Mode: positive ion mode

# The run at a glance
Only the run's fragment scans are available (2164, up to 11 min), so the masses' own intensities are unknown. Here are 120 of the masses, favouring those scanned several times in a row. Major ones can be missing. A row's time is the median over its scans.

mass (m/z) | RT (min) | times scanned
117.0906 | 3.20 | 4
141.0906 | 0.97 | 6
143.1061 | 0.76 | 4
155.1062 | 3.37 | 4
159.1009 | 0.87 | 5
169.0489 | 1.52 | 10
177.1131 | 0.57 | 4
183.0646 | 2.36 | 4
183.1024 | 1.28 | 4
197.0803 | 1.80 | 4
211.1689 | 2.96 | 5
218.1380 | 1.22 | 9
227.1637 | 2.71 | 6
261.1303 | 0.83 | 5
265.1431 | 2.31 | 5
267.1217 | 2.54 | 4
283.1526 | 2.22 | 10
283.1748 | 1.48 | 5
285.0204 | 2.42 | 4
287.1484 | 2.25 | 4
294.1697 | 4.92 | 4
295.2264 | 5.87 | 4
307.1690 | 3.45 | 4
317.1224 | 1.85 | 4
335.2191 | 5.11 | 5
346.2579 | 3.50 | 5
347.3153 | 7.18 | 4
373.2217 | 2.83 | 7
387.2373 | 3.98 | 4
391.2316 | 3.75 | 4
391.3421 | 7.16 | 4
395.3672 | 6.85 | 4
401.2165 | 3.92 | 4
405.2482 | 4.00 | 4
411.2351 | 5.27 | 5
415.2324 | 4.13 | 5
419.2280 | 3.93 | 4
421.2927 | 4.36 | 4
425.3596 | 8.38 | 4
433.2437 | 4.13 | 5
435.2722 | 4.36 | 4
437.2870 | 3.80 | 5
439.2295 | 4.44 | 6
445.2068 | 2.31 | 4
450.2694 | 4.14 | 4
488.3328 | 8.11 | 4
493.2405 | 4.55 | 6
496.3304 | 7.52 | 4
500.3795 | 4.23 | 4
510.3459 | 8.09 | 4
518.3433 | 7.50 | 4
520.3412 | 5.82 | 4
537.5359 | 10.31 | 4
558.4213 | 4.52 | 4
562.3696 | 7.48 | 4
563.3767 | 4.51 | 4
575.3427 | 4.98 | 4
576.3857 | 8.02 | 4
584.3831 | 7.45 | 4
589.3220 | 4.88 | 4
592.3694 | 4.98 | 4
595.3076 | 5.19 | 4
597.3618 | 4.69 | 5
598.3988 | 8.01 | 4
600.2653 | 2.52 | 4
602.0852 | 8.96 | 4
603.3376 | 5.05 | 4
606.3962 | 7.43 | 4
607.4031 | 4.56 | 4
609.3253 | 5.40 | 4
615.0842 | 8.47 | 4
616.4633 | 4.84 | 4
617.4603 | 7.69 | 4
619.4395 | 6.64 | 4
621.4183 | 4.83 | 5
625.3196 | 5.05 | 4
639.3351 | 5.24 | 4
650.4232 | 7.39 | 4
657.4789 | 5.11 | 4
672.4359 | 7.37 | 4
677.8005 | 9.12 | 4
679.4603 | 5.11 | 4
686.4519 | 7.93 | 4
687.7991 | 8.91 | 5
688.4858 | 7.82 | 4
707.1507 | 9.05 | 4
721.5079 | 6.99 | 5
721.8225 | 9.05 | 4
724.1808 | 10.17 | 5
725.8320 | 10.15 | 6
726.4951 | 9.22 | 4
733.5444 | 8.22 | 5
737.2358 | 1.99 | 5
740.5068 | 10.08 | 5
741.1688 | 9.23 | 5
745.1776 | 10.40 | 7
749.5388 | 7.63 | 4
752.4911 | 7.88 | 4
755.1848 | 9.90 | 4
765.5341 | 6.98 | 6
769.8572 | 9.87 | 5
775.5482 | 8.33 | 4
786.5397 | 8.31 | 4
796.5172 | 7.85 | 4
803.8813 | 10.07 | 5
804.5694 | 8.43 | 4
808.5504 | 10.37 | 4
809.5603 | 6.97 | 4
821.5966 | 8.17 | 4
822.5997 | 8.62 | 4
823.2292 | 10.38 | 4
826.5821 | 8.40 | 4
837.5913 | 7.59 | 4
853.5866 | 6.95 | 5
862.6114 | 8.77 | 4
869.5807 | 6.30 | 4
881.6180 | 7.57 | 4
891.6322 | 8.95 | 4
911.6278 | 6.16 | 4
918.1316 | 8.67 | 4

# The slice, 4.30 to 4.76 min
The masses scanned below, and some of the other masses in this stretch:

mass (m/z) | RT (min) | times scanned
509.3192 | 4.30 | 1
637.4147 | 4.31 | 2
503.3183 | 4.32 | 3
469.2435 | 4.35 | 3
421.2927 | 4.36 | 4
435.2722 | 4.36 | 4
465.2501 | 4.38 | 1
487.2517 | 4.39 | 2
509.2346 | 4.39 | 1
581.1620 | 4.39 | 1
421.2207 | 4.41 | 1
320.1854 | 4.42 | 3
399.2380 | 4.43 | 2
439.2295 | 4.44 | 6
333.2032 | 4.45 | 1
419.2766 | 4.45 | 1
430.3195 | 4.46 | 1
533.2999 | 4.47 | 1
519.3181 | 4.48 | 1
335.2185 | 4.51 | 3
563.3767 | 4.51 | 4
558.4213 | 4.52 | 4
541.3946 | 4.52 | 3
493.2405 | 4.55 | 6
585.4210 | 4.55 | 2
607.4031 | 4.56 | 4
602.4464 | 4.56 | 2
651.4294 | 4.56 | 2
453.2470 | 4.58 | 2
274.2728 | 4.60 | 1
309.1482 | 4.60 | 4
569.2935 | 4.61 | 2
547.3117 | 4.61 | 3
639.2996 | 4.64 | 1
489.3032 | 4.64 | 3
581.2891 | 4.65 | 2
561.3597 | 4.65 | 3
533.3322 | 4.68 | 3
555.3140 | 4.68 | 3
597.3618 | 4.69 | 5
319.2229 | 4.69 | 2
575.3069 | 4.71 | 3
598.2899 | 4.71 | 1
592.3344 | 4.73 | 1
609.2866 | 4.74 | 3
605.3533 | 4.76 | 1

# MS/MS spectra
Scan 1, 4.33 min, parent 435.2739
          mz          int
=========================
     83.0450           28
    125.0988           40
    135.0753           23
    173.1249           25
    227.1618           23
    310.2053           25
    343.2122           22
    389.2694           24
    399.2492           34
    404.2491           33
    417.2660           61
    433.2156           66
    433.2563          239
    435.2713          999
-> Ion formula probably C25H39O6+.

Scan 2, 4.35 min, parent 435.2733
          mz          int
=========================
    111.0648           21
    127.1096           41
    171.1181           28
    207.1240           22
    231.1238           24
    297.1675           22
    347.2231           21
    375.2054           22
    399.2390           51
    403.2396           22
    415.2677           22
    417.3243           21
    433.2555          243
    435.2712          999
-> Ion formula probably C23H40NaO6+. A better scan would help confirm this.

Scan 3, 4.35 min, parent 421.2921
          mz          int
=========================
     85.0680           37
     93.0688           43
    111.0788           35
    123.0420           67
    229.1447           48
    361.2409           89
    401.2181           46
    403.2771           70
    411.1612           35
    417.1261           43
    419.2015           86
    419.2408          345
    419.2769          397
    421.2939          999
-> Small ions: 93.0688 C7H9+. No formula scored well. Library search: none.

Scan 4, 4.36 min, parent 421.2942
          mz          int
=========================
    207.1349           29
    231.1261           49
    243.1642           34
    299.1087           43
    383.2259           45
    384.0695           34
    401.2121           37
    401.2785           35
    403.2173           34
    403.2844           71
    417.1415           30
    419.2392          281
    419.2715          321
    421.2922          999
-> Ion formula probably C25H41O5+. A better scan would help confirm this.

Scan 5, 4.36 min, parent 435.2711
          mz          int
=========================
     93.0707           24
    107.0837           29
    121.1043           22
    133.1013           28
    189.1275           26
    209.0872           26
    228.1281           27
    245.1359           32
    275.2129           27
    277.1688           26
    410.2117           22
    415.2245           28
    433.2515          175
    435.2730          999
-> Small ions: 133.1013 C10H13+. No formula scored well. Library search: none.

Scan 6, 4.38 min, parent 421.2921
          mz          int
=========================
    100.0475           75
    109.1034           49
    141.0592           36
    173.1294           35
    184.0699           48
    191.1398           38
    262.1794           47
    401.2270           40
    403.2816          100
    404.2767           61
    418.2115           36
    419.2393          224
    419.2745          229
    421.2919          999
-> Mass differences fit H2O to 403.2816. No formula scored well. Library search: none.

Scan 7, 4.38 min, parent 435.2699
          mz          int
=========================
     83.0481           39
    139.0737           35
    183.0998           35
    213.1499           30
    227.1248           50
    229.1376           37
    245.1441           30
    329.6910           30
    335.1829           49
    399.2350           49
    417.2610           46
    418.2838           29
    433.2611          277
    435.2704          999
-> Ion formula probably C23H40NaO6+. A better scan would help confirm this.

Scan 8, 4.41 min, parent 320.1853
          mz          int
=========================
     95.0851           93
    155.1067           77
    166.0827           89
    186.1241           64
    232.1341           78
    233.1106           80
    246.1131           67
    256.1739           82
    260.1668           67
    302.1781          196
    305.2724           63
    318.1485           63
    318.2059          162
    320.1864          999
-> Ion formula probably C18H26NO4+.

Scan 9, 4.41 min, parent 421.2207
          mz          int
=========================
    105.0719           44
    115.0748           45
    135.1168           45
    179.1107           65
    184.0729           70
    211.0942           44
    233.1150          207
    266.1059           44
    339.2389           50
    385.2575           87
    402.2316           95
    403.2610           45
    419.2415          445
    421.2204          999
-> Ion formula probably C21H34NaO7+. A better scan would help confirm this.

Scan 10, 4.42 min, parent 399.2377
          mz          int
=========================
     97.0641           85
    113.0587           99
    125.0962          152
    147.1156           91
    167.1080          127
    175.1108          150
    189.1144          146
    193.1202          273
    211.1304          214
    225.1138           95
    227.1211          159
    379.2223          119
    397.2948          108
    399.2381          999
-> Ion formula probably C21H35O7+. A better scan would help confirm this.

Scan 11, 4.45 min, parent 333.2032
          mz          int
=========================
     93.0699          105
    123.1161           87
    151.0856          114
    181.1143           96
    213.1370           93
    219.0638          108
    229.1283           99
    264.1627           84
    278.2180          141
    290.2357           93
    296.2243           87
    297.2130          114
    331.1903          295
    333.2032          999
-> Ion formula probably C18H30NaO4+. Another ion of the same compound would help confirm this.

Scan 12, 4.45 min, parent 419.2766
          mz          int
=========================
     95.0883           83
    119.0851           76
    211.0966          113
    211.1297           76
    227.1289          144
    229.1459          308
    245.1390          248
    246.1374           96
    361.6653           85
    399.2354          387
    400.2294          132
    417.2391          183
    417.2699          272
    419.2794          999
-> Small ions: 119.0851 C9H11+. No formula scored well. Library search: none.

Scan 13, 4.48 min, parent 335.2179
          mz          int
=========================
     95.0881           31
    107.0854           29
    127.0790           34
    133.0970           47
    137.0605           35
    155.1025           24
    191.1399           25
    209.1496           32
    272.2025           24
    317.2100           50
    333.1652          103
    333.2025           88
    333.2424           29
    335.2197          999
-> Ion formula probably C18H32NaO4+. A better scan would help confirm this.

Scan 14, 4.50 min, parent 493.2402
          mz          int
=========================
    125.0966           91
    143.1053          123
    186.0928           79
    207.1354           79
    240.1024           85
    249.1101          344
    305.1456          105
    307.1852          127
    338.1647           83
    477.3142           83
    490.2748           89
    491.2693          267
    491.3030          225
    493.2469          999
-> No formula scored well. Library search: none.

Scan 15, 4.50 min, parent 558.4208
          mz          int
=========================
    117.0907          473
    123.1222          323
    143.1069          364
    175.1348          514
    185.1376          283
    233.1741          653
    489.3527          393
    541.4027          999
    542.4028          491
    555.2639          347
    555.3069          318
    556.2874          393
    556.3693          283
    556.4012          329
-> Ion formula probably C27H60NO10+. A better scan would help confirm this. Some main peaks are unassigned, so the spectrum may be mixed.

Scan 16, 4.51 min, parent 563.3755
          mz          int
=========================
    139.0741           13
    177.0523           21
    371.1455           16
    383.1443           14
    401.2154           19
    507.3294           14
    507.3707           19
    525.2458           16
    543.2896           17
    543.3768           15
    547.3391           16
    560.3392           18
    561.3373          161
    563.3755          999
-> The ion is C27H56NaO10+. Another ion of the same compound would help confirm this.

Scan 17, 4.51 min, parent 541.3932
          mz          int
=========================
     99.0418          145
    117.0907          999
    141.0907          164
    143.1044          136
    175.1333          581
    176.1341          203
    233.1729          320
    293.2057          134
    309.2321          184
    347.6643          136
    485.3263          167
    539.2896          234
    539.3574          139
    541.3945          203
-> Likely PPG (9), CC(O)COC(C)COC(C)COC(C)COC(C)COC(C)COC(C)COC(C)COC(C)CO (C27H56O10, [M+H]+).

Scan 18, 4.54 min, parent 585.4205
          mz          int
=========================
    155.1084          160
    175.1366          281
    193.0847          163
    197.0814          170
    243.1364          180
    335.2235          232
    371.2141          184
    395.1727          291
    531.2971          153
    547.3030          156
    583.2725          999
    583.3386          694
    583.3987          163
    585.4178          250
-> Ion formula probably C29H61O11+. A better scan would help confirm this. Some main peaks are unassigned, so the spectrum may be mixed.

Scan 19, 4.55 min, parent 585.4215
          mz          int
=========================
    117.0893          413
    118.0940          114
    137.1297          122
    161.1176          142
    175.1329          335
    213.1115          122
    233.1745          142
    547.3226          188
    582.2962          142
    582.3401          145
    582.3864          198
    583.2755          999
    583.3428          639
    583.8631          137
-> Ion formula probably C29H61O11+. A better scan would help confirm this. Some main peaks are unassigned, so the spectrum may be mixed.

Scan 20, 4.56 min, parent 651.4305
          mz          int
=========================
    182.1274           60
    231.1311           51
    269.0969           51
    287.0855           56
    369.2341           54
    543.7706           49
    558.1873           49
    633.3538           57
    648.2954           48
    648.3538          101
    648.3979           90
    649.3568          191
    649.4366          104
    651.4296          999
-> No formula scored well. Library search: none.

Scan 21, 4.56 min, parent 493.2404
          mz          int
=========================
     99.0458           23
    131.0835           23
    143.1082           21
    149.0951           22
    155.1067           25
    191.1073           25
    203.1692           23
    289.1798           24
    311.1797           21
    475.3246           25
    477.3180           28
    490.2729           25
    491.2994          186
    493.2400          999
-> Ion formula probably C24H38NaO9+. Another ion of the same compound would help confirm this.

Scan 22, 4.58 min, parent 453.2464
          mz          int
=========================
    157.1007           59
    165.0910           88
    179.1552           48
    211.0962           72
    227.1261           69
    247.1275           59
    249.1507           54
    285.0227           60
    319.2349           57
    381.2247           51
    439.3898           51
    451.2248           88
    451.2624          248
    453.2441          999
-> Small ions: 165.0910 C10H13O2+, 157.1007 C12H13+. No formula scored well. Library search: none.

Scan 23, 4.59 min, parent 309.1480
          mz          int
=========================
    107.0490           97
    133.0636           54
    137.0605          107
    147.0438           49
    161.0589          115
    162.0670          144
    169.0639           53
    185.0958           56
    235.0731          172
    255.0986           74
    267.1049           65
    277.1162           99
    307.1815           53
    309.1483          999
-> The ion is C20H21O3+. A better scan would help confirm this.

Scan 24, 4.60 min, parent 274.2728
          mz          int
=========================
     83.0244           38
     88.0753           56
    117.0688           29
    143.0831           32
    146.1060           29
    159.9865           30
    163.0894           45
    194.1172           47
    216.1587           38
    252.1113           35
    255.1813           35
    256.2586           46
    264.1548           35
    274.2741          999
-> The ion is C16H36NO2+. A better scan would help confirm this.

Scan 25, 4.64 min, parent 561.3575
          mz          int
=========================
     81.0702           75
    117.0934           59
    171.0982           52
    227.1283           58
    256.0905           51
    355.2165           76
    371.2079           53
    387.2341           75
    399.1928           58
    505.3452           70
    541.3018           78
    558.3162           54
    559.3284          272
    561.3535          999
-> Small ions: 81.0702 C6H9+. No formula scored well. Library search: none.

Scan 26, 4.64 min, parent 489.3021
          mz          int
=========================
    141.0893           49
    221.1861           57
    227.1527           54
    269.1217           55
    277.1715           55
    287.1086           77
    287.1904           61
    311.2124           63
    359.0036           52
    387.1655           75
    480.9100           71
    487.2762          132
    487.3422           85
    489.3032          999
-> Ion formula probably C23H46NaO9+. Another ion of the same compound would help confirm this.

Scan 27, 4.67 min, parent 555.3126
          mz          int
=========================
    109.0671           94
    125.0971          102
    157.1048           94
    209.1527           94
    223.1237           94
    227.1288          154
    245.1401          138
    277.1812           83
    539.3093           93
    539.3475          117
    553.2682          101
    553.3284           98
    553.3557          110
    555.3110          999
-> Ion formula probably C27H48NaO10+. Another ion of the same compound would help confirm this.

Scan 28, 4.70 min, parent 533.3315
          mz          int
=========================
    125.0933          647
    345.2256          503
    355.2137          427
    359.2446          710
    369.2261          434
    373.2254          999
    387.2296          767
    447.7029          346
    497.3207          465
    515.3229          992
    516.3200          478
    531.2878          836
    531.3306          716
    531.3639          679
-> Ion formula probably C27H49O10+. A better scan would help confirm this. Some main peaks are unassigned, so the spectrum may be mixed.

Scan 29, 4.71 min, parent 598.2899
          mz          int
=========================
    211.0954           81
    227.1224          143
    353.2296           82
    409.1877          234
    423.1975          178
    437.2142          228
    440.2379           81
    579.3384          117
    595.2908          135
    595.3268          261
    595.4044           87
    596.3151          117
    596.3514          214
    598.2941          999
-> Ion formula probably C28H46NaO12+. What was isolated is the M+1 isotope of that ion.

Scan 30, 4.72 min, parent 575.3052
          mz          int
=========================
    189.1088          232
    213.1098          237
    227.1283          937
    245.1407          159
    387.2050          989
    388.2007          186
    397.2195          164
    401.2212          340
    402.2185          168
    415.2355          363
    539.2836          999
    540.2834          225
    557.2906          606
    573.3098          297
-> Ion formula probably C28H47O12+. A better scan would help confirm this.

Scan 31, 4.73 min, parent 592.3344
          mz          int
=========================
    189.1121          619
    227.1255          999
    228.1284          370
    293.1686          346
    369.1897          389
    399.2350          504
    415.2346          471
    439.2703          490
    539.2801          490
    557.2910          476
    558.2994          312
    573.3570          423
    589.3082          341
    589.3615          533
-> Ion formula probably C28H50NO12+. A better scan would help confirm this.

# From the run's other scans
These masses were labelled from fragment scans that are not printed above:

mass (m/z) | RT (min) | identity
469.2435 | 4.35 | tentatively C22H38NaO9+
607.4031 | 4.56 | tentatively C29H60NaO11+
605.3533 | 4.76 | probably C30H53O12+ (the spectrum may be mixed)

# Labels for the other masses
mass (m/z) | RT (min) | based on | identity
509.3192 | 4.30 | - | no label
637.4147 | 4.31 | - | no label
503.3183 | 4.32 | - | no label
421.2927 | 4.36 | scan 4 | tentatively C25H41O5+
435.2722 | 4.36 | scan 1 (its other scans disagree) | tentatively C25H39O6+
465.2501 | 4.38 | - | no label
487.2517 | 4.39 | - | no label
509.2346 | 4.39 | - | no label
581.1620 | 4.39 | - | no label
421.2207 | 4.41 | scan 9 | tentatively C21H34NaO7+
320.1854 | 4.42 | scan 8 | tentatively C18H26NO4+
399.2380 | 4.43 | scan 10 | tentatively C21H35O7+
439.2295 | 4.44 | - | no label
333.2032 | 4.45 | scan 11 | tentatively C18H30NaO4+
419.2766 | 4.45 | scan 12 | no label
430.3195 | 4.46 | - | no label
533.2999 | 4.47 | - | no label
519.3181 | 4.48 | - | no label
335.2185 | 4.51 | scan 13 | tentatively C18H32NaO4+
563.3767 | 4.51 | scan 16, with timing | probably [M+Na]+ of the molecule that gives 541.3946 (likely PPG (9)), usually a lab contaminant
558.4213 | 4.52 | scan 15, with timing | probably [M+NH4]+ of the molecule that gives 541.3946 (likely PPG (9)), usually a lab contaminant
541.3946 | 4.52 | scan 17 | likely PPG (9), C27H56O10 [M+H]+, usually a lab contaminant
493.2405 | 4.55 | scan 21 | tentatively C24H38NaO9+
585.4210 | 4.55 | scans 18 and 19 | tentatively C29H61O11+ (the spectrum may be mixed)
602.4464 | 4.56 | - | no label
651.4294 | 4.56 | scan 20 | no label
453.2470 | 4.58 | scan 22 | no label
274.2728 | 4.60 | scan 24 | probably C16H36NO2+
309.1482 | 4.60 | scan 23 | probably C20H21O3+
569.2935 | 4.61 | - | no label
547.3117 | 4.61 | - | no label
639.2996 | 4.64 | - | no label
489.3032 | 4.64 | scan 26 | tentatively C23H46NaO9+
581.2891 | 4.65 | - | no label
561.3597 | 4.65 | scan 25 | no label
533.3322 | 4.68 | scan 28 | tentatively C27H49O10+ (the spectrum may be mixed)
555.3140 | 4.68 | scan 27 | tentatively C27H48NaO10+
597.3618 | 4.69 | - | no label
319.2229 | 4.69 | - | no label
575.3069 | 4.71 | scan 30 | tentatively C28H47O12+
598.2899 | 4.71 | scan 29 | perhaps an isotope peak of C28H46NaO12+
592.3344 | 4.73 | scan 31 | tentatively C28H50NO12+
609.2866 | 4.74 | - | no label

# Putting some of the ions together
- At 4.52 min, 3 masses probably come from one molecule, likely PPG (9) (C27H56O10), usually a lab contaminant: 541.3946 [M+H]+, 563.3767 [M+Na]+ and 558.4213 [M+NH4]+.